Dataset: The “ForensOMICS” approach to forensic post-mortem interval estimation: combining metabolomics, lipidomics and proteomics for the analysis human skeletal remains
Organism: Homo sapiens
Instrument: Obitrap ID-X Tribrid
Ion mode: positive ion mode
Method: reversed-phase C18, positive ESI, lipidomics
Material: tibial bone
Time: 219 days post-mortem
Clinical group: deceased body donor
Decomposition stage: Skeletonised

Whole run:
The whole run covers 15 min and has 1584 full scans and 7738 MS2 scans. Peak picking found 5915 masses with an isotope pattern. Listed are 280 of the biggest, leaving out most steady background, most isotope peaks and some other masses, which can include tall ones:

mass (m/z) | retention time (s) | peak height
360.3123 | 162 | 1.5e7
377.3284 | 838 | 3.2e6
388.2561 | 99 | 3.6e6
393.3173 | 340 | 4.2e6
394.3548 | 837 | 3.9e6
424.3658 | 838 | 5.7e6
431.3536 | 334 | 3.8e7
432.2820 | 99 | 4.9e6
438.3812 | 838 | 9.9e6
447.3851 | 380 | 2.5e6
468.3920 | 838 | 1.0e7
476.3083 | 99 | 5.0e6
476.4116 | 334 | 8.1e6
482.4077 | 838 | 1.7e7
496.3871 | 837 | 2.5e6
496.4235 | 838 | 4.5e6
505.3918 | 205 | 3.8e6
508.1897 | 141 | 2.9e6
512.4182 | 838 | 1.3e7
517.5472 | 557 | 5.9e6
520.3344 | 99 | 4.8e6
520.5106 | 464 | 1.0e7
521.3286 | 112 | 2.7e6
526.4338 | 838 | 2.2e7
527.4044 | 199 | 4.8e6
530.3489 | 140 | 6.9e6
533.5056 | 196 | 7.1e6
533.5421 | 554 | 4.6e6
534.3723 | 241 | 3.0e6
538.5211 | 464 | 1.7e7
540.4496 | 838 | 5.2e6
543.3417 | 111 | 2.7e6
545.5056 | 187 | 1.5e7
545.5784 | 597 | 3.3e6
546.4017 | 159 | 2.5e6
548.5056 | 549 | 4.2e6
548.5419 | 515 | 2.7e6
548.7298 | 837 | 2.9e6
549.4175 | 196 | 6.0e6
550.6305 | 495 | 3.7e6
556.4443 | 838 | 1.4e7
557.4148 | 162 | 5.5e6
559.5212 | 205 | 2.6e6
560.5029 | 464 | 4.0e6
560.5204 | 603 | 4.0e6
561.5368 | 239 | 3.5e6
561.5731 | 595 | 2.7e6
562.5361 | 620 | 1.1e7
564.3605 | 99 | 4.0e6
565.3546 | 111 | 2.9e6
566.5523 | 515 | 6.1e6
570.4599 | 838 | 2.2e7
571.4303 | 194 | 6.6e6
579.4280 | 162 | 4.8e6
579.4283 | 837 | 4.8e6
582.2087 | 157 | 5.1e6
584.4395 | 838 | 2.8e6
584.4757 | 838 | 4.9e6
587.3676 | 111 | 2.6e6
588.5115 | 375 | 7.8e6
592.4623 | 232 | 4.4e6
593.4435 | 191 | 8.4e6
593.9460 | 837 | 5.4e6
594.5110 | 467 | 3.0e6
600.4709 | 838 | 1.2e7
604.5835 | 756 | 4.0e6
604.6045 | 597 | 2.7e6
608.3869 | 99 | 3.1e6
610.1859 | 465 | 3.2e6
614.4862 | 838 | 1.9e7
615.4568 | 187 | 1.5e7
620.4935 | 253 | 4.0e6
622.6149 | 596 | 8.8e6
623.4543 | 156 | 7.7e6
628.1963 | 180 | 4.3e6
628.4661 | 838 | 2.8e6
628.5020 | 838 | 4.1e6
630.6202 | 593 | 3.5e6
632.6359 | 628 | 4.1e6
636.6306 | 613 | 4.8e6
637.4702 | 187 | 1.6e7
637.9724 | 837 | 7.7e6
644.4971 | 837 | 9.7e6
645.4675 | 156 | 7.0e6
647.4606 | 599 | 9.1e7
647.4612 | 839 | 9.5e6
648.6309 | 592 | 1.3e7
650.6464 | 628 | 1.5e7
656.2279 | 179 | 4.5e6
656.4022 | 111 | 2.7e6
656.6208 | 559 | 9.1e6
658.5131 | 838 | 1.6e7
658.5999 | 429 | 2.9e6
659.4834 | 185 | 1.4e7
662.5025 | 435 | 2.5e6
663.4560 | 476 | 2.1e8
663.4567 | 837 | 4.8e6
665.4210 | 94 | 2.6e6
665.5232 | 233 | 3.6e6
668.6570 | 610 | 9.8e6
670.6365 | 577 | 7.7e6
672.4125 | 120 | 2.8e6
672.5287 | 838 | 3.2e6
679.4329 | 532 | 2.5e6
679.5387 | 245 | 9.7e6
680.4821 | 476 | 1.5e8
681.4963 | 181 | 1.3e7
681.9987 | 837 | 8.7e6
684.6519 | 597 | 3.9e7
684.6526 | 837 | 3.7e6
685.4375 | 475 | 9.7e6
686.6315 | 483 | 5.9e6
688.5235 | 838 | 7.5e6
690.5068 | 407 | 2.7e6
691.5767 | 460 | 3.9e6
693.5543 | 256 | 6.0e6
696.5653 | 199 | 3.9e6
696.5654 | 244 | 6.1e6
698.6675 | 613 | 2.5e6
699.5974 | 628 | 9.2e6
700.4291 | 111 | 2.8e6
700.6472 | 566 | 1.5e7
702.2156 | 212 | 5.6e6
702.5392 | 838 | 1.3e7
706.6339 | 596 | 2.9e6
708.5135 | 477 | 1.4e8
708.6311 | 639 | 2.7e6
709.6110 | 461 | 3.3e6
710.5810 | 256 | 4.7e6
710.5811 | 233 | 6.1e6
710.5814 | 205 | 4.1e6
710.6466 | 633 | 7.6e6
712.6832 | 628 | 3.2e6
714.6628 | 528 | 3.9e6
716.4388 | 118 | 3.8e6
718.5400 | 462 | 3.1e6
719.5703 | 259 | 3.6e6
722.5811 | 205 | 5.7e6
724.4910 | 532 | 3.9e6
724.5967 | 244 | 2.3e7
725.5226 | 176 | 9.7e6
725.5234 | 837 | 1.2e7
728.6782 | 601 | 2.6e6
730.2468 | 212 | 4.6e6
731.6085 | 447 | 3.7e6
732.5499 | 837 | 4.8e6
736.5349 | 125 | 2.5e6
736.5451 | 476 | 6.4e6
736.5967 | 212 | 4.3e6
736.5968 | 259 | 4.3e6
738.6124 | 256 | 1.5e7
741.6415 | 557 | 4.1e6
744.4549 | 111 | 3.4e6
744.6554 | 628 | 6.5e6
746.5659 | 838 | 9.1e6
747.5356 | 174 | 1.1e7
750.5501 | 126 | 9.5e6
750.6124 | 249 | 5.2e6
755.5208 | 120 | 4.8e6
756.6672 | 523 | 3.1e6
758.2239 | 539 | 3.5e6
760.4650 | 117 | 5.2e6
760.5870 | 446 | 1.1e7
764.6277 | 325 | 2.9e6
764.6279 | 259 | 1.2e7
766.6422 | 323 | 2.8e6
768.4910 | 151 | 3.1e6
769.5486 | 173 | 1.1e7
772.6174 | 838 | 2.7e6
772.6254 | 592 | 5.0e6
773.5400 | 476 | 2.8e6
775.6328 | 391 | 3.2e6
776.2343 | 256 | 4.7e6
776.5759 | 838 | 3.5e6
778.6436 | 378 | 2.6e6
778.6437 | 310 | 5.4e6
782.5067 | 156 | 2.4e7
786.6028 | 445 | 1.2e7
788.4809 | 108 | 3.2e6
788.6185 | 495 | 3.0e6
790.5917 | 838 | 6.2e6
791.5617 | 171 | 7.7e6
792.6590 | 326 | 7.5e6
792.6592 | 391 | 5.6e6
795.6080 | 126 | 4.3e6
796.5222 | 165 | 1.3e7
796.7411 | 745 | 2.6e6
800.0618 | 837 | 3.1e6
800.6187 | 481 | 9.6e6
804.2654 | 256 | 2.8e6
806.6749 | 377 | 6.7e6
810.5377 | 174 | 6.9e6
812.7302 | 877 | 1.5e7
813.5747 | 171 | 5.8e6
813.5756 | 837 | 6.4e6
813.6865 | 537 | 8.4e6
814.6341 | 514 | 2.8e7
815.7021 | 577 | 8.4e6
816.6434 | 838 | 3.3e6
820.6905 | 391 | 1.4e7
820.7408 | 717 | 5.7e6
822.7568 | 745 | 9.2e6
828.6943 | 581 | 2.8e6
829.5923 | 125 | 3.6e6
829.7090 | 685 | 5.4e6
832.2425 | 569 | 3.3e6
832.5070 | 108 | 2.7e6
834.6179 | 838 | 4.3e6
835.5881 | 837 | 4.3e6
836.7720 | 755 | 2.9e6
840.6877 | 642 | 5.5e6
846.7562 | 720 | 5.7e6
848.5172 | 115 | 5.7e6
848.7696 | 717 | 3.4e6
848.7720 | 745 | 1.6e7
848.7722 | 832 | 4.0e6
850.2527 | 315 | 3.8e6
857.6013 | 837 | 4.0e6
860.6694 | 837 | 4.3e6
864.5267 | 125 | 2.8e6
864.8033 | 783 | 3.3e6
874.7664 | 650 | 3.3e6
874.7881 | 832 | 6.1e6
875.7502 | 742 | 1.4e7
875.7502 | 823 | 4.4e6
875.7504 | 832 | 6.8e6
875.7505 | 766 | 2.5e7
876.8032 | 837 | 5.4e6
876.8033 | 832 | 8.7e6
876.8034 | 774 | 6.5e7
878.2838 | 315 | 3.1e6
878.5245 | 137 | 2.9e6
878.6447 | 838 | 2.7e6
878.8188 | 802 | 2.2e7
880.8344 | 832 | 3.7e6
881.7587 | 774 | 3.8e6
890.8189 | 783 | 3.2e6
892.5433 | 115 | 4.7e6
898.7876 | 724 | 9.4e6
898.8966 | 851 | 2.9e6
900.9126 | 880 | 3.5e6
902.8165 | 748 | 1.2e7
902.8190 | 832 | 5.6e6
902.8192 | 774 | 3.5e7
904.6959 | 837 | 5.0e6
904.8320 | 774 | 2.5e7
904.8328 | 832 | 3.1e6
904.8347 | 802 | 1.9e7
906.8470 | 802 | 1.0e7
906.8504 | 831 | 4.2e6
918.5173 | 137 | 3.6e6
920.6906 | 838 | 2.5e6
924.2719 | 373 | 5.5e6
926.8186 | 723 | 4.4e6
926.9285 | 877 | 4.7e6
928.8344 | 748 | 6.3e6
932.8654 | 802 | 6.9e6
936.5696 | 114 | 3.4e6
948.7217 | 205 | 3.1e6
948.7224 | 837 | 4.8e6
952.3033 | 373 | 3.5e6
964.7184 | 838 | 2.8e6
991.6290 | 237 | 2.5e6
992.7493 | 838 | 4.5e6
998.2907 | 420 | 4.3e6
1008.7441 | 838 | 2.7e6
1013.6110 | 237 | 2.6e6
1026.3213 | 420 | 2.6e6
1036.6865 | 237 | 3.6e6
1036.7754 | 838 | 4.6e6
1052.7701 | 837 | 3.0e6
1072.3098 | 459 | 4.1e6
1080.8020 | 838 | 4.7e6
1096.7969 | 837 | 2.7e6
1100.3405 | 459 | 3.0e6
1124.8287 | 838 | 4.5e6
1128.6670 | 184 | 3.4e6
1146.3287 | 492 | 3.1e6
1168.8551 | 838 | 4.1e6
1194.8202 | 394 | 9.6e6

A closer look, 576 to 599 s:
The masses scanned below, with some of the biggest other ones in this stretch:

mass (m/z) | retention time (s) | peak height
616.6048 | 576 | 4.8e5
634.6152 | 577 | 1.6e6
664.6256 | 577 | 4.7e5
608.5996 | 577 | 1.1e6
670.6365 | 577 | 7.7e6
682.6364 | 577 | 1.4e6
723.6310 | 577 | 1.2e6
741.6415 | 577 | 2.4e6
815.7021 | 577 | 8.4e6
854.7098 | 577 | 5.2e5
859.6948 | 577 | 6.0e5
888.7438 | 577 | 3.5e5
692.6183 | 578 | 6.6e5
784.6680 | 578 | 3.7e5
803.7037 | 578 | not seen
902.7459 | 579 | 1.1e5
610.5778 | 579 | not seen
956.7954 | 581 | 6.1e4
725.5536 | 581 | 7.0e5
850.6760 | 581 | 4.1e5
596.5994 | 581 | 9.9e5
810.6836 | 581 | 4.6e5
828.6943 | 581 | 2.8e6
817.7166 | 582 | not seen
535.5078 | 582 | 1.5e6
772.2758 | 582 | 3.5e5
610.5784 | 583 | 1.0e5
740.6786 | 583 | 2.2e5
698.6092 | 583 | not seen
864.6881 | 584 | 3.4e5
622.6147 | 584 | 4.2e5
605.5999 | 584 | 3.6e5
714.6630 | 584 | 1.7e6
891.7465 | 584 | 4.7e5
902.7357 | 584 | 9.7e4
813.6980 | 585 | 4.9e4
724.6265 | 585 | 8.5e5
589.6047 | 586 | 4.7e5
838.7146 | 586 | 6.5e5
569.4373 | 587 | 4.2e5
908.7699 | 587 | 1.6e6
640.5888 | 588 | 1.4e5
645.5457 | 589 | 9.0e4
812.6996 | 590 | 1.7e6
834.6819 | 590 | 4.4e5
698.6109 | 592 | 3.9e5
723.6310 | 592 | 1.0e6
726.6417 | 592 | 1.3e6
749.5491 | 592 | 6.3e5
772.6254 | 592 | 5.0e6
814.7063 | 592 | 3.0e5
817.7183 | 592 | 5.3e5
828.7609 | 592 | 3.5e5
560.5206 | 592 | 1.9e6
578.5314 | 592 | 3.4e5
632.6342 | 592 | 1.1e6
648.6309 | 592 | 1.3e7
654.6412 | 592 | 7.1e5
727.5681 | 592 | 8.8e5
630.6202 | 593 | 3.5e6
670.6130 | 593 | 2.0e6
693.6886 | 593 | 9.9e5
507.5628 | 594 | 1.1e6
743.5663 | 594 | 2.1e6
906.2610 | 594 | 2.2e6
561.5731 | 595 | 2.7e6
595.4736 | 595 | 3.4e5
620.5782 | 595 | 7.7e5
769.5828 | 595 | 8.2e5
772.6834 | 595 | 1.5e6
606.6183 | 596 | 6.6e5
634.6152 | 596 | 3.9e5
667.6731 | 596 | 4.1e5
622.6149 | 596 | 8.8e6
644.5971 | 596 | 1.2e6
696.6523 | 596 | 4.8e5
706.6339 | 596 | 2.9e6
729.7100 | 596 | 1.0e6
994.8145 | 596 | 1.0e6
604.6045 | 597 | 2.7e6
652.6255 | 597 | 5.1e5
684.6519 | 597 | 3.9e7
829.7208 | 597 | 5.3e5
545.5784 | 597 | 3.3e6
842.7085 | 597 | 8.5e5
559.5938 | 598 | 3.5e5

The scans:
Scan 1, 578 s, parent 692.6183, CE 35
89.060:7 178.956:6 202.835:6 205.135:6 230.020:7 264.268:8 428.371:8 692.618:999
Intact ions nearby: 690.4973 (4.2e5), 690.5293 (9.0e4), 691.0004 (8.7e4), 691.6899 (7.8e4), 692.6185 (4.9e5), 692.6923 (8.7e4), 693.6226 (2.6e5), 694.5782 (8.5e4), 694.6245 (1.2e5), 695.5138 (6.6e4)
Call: Composition C41H83NNaO5+; not identified further. This ion alone may not settle the call.

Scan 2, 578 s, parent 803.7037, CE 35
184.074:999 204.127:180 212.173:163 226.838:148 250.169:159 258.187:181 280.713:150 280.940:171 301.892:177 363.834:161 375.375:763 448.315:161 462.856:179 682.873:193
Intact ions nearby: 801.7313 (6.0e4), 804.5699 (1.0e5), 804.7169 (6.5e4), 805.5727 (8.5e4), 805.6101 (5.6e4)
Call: [M+H]+ of SM 41:0;O2, C46H95N2O6P (rule-based lipid annotation).
Peaks:
- 184.074 = C5H15NO4P+

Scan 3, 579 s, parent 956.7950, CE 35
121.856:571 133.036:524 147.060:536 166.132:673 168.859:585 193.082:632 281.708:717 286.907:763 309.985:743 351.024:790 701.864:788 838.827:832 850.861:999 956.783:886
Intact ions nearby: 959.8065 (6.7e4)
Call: Tentative composition C59H106NO8+. A better scan would help confirm this. Much of the strong signal is not assigned to this ion.

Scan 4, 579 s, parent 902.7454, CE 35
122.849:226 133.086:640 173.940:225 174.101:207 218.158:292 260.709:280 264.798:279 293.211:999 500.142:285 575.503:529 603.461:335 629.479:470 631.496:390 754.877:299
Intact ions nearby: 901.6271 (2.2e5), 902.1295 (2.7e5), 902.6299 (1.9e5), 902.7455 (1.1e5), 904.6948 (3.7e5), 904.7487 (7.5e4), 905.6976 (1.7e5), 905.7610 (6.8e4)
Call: Tentative composition C55H100NO8+. The spectrum may be mixed.
Peaks:
- 293.211 = C18H29O3+
- 575.503 = C37H67O4+
- 603.461 = C37H63O6+
- 629.479 = C39H65O6+
- 631.496 = C39H67O6+

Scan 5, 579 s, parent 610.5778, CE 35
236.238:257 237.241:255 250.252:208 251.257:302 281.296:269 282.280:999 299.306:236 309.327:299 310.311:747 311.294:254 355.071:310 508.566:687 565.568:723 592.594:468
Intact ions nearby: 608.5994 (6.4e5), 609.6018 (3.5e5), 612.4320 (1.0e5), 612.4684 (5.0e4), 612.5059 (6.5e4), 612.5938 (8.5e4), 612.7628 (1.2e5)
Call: Tentative composition C38H76NO4+. A better scan would help confirm this.

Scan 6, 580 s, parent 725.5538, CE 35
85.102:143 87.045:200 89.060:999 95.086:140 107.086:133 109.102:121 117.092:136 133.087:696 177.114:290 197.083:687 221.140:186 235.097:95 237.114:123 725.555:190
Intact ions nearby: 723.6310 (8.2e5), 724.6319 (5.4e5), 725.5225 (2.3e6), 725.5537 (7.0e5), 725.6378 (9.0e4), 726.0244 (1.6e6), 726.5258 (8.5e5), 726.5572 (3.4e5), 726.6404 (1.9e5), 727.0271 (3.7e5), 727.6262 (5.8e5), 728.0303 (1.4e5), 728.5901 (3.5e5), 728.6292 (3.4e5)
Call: Low-mass fragments fit 109.102 C8H13+, 107.086 C8H11+, 95.086 C7H11+, 89.060 C4H9O2+, 87.045 C4H7O2+, 85.102 C6H13+. The spectrum may be mixed.

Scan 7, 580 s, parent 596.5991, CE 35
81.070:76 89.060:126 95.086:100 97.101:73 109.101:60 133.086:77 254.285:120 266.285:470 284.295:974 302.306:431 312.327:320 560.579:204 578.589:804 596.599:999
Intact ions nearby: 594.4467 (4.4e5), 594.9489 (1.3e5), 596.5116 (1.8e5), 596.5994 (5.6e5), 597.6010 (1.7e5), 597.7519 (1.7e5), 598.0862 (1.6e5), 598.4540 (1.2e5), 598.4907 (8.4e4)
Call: Ion C38H78NO3+, likely [M+H]+ of C38H77NO3; structure open. Likely class: Sphingolipids.
Peaks:
- 81.070 = C6H9+
- 95.086 = C7H11+
- 97.101 = C7H13+
- 109.101 = C8H13+
- 254.285 = C17H36N+
- 266.285 = C18H36N+
- 284.295 = C18H38NO+
- 302.306 = C18H40NO2+
- 312.327 = C20H42NO+
- 560.579 = C38H74NO+ (loss of 2 H2O)
- 578.589 = C38H76NO2+ (loss of H2O)
- 596.599 = C38H78NO3+ precursor

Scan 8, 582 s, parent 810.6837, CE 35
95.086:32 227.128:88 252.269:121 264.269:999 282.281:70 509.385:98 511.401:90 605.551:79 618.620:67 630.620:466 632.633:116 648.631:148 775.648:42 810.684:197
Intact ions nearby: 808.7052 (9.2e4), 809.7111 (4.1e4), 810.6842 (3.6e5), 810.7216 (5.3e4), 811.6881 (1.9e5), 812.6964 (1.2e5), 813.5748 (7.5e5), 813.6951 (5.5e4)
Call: HexCer 18:1;O2/24:1, C48H91NO8, [M+H]+; hexosylceramide by its class-specific fragments.
Peaks:
- 227.128 = C12H19O4+
- 252.269 = C17H34N+
- 264.269 = C18H34N+
- 509.385 = C30H53O6+
- 511.401 = C30H55O6+
- 605.551 = C39H73O4+
- 618.620 = C41H80NO2+
- 630.620 = C42H80NO2+
- 632.633 = C42H82NO2+
- 648.631 = C42H82NO3+
- 775.648 = C48H87O7+ (loss of H2O + NH3)
- 810.684 = C48H92NO8+ precursor

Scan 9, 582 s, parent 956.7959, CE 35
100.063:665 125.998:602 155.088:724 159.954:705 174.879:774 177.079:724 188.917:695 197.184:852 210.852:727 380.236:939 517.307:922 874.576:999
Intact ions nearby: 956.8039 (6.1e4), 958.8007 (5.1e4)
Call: Tentative composition C59H106NO8+. A better scan would help confirm this. Much of the strong signal is not assigned to this ion.

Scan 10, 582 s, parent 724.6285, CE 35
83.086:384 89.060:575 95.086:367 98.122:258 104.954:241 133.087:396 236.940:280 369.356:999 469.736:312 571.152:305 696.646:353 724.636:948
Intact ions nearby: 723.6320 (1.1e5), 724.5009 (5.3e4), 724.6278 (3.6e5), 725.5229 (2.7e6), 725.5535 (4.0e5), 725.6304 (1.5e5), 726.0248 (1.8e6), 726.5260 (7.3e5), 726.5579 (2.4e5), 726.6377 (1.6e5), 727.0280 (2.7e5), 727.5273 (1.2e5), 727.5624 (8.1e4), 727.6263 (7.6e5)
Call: Low-mass fragments fit 95.086 C7H11+, 89.060 C4H9O2+, 83.086 C6H11+.

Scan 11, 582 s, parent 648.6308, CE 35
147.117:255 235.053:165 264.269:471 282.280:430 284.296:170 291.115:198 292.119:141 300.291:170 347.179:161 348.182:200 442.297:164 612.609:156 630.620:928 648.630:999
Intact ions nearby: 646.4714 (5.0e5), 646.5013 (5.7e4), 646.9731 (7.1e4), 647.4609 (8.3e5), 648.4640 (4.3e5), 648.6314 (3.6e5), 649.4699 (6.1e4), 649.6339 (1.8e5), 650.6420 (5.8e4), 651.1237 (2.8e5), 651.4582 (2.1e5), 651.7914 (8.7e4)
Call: Ion C42H82NO3+, likely [M+H]+ of C42H81NO3; structure open. Likely class: Sphingolipids. The spectrum may be mixed.
Peaks:
- 147.117 = C11H15+
- 264.269 = C18H34N+
- 282.280 = C18H36NO+
- 284.296 = C18H38NO+
- 300.291 = C18H38NO2+
- 612.609 = C42H78NO+ (loss of 2 H2O)
- 630.620 = C42H80NO2+ (loss of H2O)
- 648.630 = C42H82NO3+ precursor

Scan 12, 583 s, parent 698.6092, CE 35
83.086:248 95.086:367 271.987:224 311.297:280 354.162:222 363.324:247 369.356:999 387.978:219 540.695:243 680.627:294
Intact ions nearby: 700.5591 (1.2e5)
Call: Tentative composition C45H80NO4+. A better scan would help confirm this. Much of the strong signal is not assigned to this ion.

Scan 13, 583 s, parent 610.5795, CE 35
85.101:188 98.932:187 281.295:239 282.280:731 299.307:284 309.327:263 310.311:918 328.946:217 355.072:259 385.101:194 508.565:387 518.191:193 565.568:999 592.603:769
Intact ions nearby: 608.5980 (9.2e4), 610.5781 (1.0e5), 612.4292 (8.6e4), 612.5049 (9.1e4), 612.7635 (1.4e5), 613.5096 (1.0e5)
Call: Tentative composition C38H76NO4+. A better scan would help confirm this. Much of the strong signal is not assigned to this ion.

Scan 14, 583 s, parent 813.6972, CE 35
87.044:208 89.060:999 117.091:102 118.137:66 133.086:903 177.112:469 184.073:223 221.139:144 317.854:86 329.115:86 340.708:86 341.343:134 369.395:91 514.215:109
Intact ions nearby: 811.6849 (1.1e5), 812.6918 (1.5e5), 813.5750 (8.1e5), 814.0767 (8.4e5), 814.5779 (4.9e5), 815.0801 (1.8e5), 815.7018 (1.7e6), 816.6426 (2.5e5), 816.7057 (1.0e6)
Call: Low-mass fragments fit 117.091 C6H13O2+, 89.060 C4H9O2+, 87.044 C4H7O2+.

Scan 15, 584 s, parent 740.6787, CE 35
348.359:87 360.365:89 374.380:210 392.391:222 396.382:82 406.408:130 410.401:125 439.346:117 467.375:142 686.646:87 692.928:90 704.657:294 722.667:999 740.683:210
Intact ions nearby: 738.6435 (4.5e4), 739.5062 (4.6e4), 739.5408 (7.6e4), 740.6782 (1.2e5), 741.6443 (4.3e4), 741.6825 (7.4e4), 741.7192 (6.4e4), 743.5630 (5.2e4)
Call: Tentative composition C45H90NO6+.
Peaks:
- 686.646 = C45H84NO3+ (loss of 3 H2O)
- 704.657 = C45H86NO4+ (loss of 2 H2O)
- 722.667 = C45H88NO5+ (loss of H2O)
- 740.683 = C45H90NO6+ precursor

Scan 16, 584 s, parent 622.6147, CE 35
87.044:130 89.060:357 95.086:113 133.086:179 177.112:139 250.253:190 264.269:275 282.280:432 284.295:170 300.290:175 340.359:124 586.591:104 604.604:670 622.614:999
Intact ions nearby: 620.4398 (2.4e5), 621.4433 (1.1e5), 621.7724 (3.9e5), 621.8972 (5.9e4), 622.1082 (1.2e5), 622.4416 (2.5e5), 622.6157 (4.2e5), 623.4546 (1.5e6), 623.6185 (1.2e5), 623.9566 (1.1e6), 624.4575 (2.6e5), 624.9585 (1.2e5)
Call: ceramide; Cer 40:1;O2; C40H79NO3; [M+H]+.
Peaks:
- 87.044 = C4H7O2+
- 95.086 = C7H11+
- 250.253 = C17H32N+
- 264.269 = C18H34N+
- 282.280 = C18H36NO+
- 284.295 = C18H38NO+
- 300.290 = C18H38NO2+
- 340.359 = C22H46NO+
- 586.591 = C40H76NO+ (loss of 2 H2O)
- 604.604 = C40H78NO2+ (loss of H2O)
- 622.614 = C40H80NO3+ precursor

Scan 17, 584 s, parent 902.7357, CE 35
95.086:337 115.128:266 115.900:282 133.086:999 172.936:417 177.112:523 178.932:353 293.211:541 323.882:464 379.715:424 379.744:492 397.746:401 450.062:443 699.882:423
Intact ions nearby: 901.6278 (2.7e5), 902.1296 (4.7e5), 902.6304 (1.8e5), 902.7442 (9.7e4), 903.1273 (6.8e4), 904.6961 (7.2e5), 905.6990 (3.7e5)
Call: Low-mass fragments fit 95.086 C7H11+. The spectrum may be mixed.

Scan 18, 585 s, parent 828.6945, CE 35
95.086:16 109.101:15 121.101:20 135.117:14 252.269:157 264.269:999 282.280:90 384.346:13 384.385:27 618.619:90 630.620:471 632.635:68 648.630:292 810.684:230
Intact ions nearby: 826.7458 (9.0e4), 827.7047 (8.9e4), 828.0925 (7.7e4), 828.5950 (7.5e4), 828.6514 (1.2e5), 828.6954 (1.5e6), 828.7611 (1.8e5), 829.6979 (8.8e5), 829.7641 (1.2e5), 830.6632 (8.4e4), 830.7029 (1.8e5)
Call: Ion C48H94NO9+, likely [M+H]+ of C48H93NO9; structure open. Likely class: Sphingolipids.
Peaks:
- 252.269 = C17H34N+
- 264.269 = C18H34N+
- 282.280 = C18H36NO+
- 618.619 = C41H80NO2+
- 630.620 = C42H80NO2+
- 632.635 = C42H82NO2+
- 648.630 = C42H82NO3+
- 810.684 = C48H92NO8+ (loss of H2O)

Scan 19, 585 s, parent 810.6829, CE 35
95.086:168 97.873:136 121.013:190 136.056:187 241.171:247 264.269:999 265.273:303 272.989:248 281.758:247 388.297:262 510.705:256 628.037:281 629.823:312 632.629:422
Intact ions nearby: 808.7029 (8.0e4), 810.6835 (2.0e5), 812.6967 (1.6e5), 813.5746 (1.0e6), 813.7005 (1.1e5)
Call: HexCer 18:1;O2/24:1, C48H91NO8, [M+H]+; hexosylceramide by its class-specific fragments.
Peaks:
- 95.086 = C7H11+
- 121.013 = C3H5O5+
- 264.269 = C18H34N+
- 388.297 = C25H40O3+•

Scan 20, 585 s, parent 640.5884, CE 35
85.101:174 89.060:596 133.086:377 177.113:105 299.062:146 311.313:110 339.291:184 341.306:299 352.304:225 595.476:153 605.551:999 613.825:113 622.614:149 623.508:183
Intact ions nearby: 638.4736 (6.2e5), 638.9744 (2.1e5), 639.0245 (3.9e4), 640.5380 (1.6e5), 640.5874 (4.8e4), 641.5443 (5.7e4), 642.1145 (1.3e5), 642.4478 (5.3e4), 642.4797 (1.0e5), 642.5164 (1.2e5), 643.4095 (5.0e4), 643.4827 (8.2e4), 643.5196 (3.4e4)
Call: Ion C39H78NO5+, likely [M+NH4]+ of C39H74O5; structure open. Likely class: Glycerolipids.
Peaks:
- 85.101 = C6H13+
- 339.291 = C21H39O3+
- 341.306 = C21H41O3+
- 605.551 = C39H73O4+ (loss of H2O + NH3)

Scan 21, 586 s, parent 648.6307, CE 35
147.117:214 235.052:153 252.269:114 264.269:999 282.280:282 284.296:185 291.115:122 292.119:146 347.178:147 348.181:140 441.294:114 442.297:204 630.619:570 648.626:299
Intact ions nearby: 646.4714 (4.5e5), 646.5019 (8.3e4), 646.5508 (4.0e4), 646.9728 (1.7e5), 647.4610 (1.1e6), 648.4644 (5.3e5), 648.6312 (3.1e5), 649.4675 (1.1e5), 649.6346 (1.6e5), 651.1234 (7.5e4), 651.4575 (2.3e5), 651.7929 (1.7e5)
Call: Ion C42H82NO3+, likely [M+H]+ of C42H81NO3; structure open. Likely class: Sphingolipids.
Peaks:
- 147.117 = C11H15+
- 252.269 = C17H34N+
- 264.269 = C18H34N+
- 282.280 = C18H36NO+
- 284.296 = C18H38NO+
- 630.619 = C42H80NO2+ (loss of H2O)
- 648.626 = C42H82NO3+ precursor

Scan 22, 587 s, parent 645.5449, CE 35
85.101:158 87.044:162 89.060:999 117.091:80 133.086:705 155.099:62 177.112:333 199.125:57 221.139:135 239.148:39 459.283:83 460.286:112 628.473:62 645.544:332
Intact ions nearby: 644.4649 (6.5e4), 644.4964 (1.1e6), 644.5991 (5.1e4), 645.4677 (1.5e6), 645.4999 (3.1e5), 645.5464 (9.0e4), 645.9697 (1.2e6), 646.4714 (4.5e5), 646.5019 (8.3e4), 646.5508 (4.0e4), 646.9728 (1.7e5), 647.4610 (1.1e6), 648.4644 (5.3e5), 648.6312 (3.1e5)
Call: Elutes with scan 20, and together they fit one molecule, C39H74O5, as [M+NH4]+ there and [M+Na]+ here. The ion is then C39H74NaO5+.
Peaks:
- 85.101 = C6H13+
- 87.044 = C4H7O2+
- 117.091 = C6H13O2+
- 645.544 = C39H74NaO5+ precursor

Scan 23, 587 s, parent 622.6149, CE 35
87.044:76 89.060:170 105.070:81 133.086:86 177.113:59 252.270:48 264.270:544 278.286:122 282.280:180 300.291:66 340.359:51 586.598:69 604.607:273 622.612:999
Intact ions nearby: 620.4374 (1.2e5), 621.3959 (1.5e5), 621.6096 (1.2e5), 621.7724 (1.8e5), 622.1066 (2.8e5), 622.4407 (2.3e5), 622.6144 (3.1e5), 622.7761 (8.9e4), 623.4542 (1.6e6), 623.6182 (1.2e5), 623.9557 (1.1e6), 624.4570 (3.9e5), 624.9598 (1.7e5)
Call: Lipid Cer 40:1;O2 (C40H79NO3, [M+H]+); chains and positions are not fixed.
Peaks:
- 87.044 = C4H7O2+
- 105.070 = C8H9+
- 264.270 = C18H34N+
- 282.280 = C18H36NO+
- 300.291 = C18H38NO2+
- 340.359 = C22H46NO+
- 622.612 = C40H80NO3+ precursor

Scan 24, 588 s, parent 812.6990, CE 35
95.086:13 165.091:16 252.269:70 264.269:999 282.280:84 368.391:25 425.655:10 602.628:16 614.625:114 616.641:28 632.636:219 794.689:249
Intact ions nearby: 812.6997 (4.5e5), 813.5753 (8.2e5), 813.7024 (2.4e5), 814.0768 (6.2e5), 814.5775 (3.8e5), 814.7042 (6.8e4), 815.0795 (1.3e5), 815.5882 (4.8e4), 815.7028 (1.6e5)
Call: Level 3: HexCer 18:1;O2/24:0 | C48H93NO8 | [M+H]+.
Peaks:
- 252.269 = C17H34N+
- 264.269 = C18H34N+
- 282.280 = C18H36NO+
- 614.625 = C42H80NO+
- 632.636 = C42H82NO2+
- 794.689 = C48H92NO7+ (loss of H2O)

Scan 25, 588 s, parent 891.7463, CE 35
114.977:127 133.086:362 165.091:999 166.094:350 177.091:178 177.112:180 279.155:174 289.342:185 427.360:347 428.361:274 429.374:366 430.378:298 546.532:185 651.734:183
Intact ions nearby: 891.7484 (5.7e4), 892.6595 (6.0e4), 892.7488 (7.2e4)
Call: Tentative composition C58H99O6+.

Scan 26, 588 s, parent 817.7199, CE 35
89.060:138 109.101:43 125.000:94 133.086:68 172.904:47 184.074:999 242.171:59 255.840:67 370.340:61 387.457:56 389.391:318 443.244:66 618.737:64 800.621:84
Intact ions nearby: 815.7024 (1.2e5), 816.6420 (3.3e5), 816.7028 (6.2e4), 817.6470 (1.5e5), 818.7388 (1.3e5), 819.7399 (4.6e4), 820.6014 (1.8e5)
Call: Fragments are those of a sphingomyelin. Mass fits SM 42:0;O2, C47H97N2O6P, as [M+H]+.
Peaks:
- 109.101 = C8H13+
- 125.000 = C2H6O4P+
- 184.074 = C5H15NO4P+

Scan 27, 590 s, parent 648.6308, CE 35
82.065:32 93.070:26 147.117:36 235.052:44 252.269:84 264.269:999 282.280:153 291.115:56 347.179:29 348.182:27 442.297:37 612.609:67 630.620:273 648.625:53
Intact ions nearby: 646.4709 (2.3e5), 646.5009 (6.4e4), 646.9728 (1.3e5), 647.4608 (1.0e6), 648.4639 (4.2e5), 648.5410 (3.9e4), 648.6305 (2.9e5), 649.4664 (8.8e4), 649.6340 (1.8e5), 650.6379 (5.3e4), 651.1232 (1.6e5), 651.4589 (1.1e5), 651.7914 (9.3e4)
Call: Composition C42H82NO3+; not identified further. Likely class: Sphingolipids.
Peaks:
- 252.269 = C17H34N+
- 264.269 = C18H34N+
- 282.280 = C18H36NO+
- 612.609 = C42H78NO+ (loss of 2 H2O)
- 630.620 = C42H80NO2+ (loss of H2O)
- 648.625 = C42H82NO3+ precursor

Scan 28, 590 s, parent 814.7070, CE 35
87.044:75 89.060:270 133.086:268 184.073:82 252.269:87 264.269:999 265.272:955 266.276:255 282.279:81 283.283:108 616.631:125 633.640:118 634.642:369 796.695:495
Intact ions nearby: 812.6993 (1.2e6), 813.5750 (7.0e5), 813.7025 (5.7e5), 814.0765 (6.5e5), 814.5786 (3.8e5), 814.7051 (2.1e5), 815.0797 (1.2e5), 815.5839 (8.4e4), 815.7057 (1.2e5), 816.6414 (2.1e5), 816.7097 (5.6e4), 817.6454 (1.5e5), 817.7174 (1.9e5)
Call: Probably CerP 48:1;O2, C48H96NO6P, as [M+H]+. The spectrum may be mixed.
Peaks:
- 87.044 = C4H7O2+
- 184.073 = C5H15NO4P+
- 252.269 = C17H34N+
- 264.269 = C18H34N+
- 282.279 = C18H36NO+
- 796.695 = C48H95NO5P+ (loss of H2O)

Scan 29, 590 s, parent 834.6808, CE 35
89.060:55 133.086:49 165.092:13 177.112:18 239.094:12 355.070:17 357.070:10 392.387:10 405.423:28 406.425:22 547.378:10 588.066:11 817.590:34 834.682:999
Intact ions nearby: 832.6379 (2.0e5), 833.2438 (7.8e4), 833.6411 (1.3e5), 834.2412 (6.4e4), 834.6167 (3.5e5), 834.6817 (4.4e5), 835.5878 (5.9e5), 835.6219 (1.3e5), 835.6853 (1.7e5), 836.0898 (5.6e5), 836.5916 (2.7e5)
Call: Elutes with scan 24, and together they fit one molecule, C48H93NO8, as [M+H]+ there and [M+Na]+ here. The ion is then C48H93NNaO8+.

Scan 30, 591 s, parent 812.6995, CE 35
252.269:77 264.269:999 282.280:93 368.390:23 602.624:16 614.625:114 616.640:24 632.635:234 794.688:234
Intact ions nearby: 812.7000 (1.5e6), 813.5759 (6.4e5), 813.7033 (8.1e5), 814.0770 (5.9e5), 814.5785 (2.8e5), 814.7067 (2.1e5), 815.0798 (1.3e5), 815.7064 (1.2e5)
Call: Level 3: HexCer 18:1;O2/24:0 | C48H93NO8 | [M+H]+.
Peaks:
- 252.269 = C17H34N+
- 264.269 = C18H34N+
- 282.280 = C18H36NO+
- 614.625 = C42H80NO+
- 632.635 = C42H82NO2+
- 794.688 = C48H92NO7+ (loss of H2O)

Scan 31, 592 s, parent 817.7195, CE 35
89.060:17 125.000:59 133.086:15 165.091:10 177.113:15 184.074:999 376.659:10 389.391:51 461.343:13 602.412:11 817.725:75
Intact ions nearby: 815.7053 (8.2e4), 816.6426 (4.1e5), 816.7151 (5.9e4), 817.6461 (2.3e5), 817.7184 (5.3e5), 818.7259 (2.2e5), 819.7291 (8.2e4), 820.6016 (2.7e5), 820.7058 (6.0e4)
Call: SM 42:0;O2, C47H97N2O6P, [M+H]+; sphingomyelin by its class-specific fragments.
Peaks:
- 125.000 = C2H6O4P+
- 184.074 = C5H15NO4P+
- 817.725 = C47H98N2O6P+ precursor

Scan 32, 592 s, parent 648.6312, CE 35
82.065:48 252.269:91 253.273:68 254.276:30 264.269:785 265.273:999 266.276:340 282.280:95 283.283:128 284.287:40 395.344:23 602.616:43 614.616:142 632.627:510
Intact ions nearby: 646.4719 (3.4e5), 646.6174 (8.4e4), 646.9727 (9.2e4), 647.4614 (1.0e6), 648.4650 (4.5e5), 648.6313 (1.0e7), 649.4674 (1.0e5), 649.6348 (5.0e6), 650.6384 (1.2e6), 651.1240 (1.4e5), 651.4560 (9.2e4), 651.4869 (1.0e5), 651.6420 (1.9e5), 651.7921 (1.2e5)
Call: Lipid: Cer 18:1;O2/24:1 (C42H81NO3, [M+H]+).
Peaks:
- 82.065 = C5H8N+
- 252.269 = C17H34N+
- 264.269 = C18H34N+
- 282.280 = C18H36NO+

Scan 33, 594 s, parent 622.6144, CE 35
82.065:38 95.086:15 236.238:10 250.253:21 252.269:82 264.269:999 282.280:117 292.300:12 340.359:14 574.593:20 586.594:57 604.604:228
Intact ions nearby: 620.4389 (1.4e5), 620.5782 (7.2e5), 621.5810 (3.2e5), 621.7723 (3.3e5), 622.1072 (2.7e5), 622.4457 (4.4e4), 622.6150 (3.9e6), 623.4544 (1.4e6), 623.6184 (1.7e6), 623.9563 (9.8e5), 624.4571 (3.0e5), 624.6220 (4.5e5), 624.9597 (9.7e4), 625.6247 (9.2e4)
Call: ceramide; Cer 18:1;O2/22:0; C40H79NO3; [M+H]+.
Peaks:
- 252.269 = C17H34N+
- 264.269 = C18H34N+
- 282.280 = C18H36NO+
- 586.594 = C40H76NO+ (loss of 2 H2O)
- 604.604 = C40H78NO2+ (loss of H2O)

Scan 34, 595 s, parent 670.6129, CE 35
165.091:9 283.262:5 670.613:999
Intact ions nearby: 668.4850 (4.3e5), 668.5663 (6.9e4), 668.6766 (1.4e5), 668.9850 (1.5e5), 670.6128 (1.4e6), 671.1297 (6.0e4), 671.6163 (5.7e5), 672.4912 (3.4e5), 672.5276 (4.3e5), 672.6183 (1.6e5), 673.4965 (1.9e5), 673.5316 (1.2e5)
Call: Elutes with scan 32, and together they fit one molecule, C42H81NO3, as [M+H]+ there and [M+Na]+ here. Lipid Cer 42:2;O2 (C42H81NO3, [M+Na]+); chains and positions are not fixed. This ion alone may not settle the call.
Peaks:
- 165.091 = C10H13O2+
- 283.262 = C18H35O2+
- 670.613 = C42H81NNaO3+ precursor

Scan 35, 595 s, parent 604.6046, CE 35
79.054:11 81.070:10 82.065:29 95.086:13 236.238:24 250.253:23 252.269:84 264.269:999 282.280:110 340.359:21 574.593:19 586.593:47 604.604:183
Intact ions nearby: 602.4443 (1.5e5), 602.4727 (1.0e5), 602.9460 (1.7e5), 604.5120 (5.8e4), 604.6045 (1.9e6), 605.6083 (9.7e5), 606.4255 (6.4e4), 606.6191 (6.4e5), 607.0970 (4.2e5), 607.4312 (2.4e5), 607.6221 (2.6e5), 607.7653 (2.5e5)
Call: Comes out with scan 23, and the two masses fit one molecule, C40H79NO3, as [M+H]+ there and [M+H-H2O]+ here. So this ion is probably C40H78NO2+.
Peaks:
- 252.269 = C17H34N+
- 264.269 = C18H34N+
- 282.280 = C18H36NO+
- 586.593 = C40H76NO+ (loss of H2O)
- 604.604 = C40H78NO2+ precursor

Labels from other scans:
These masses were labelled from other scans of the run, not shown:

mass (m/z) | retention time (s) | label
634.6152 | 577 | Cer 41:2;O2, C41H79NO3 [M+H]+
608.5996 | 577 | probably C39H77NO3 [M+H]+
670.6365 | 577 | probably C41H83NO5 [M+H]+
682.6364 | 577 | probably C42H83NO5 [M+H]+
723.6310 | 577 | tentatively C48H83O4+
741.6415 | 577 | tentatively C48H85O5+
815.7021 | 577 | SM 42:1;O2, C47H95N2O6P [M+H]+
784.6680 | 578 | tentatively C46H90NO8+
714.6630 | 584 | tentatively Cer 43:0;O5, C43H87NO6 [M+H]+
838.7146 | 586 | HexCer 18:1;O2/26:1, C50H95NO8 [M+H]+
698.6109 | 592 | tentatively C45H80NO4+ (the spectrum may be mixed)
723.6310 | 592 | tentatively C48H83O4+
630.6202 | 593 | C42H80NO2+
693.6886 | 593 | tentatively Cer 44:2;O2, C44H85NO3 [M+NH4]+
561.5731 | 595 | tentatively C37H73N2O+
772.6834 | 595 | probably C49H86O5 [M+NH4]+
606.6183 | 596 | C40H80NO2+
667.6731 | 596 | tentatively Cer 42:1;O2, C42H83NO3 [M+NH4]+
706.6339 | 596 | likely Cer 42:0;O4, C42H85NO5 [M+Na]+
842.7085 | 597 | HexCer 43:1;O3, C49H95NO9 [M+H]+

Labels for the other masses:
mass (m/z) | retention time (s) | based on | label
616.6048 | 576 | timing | probably [M+H-H2O]+ of the molecule that gives 634.6152 (Cer 41:2;O2)
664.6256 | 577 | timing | probably [M+H-H2O]+ of the molecule that gives 682.6364 (C42H83NO5)
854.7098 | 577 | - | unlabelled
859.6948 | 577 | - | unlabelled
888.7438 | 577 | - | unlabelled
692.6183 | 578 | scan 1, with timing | probably [M+Na]+ of the molecule that gives 670.6365 (C41H83NO5)
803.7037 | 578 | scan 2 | SM 41:0;O2, C46H95N2O6P [M+H]+ (not in the survey scan, so doubtful)
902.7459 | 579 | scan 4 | tentatively C55H100NO8+ (the spectrum may be mixed)
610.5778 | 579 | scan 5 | tentatively C38H76NO4+ (not in the survey scan, so doubtful)
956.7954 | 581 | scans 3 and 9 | tentatively C59H106NO8+ (the spectrum may be mixed)
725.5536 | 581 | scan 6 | unlabelled
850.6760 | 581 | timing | probably [M+Na]+ of the molecule that gives 828.6943 (C48H93NO9)
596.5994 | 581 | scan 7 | probably C38H77NO3 [M+H]+
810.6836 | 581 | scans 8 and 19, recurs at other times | HexCer 18:1;O2/24:1, C48H91NO8 [M+H]+ (perhaps background, or a peak's tail)
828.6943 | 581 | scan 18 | probably C48H93NO9 [M+H]+
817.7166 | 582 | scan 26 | SM 42:0;O2, C47H97N2O6P [M+H]+ (not in the survey scan, so doubtful)
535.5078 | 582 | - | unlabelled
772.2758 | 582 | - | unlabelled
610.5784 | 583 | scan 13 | tentatively C38H76NO4+ (the spectrum may be mixed)
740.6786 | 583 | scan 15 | tentatively C45H90NO6+
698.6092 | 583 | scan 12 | tentatively C45H80NO4+ (the spectrum may be mixed) (not in the survey scan, so doubtful)
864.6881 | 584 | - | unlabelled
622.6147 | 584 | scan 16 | Cer 40:1;O2, C40H79NO3 [M+H]+
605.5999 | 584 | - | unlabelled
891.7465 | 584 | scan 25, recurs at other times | tentatively C58H99O6+ (perhaps background, or a peak's tail)
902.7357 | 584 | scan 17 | unlabelled
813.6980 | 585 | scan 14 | unlabelled
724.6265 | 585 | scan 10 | unlabelled
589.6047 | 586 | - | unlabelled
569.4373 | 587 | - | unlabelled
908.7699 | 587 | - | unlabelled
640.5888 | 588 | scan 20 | probably C39H74O5 [M+NH4]+
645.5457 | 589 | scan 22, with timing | probably [M+Na]+ of the molecule that gives 640.5888 (C39H74O5)
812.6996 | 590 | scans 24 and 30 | HexCer 18:1;O2/24:0, C48H93NO8 [M+H]+
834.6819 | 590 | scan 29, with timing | probably [M+Na]+ of the molecule that gives 812.6996 (HexCer 18:1;O2/24:0)
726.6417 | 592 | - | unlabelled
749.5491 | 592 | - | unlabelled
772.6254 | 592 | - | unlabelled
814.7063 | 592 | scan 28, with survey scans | probably an isotope peak of 812.6996, and not the ion that its scan alone suggests
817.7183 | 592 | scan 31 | SM 42:0;O2, C47H97N2O6P [M+H]+
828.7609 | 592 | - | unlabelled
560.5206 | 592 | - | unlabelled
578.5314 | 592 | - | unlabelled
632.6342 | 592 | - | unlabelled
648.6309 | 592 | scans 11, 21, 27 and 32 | Cer 18:1;O2/24:1, C42H81NO3 [M+H]+
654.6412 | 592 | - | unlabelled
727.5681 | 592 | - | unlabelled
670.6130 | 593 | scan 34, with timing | probably [M+Na]+ of the molecule that gives 648.6309 (Cer 18:1;O2/24:1)
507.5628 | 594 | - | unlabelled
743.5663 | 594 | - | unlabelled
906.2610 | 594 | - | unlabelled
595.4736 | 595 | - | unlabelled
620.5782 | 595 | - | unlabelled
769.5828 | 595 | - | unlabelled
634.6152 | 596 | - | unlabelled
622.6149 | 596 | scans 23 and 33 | Cer 40:1;O2, C40H79NO3 [M+H]+
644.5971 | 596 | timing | probably [M+Na]+ of the molecule that gives 622.6149 (Cer 40:1;O2)
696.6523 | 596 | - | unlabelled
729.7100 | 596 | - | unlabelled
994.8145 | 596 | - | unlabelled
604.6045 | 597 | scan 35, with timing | probably [M+H-H2O]+ of the molecule that gives 622.6149 (Cer 40:1;O2)
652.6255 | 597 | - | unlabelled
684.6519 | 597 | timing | probably [M+H]+ of the molecule that gives 706.6339 (likely Cer 42:0;O4)
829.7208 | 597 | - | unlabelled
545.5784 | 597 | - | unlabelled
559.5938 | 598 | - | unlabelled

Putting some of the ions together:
- At 577 s, 2 masses probably come from one molecule, Cer 41:2;O2 (C41H79NO3): 634.6152 [M+H]+ and 616.6048 [M+H-H2O]+.
- At 577 s, 2 masses probably come from one molecule, C41H83NO5: 670.6365 [M+H]+ and 692.6183 [M+Na]+.
- At 577 s, 2 masses probably come from one molecule, C42H83NO5: 682.6364 [M+H]+ and 664.6256 [M+H-H2O]+.
- At 581 s, 2 masses probably come from one molecule, C48H93NO9: 828.6943 [M+H]+ and 850.6760 [M+Na]+.
- At 588 s, 2 masses probably come from one molecule, C39H74O5: 640.5888 [M+NH4]+ and 645.5457 [M+Na]+.
- At 590 s, 2 masses probably come from one molecule, HexCer 18:1;O2/24:0 (C48H93NO8): 812.6996 [M+H]+ and 834.6819 [M+Na]+.
- At 592 s, 2 masses probably come from one molecule, Cer 18:1;O2/24:1 (C42H81NO3): 648.6309 [M+H]+ and 670.6130 [M+Na]+.
- At 596 s, 3 masses probably come from one molecule, Cer 40:1;O2 (C40H79NO3): 622.6149 [M+H]+, 644.5971 [M+Na]+ and 604.6045 [M+H-H2O]+.
- At 596 s, 2 masses probably come from one molecule, likely Cer 42:0;O4 (C42H85NO5): 706.6339 [M+Na]+ and 684.6519 [M+H]+.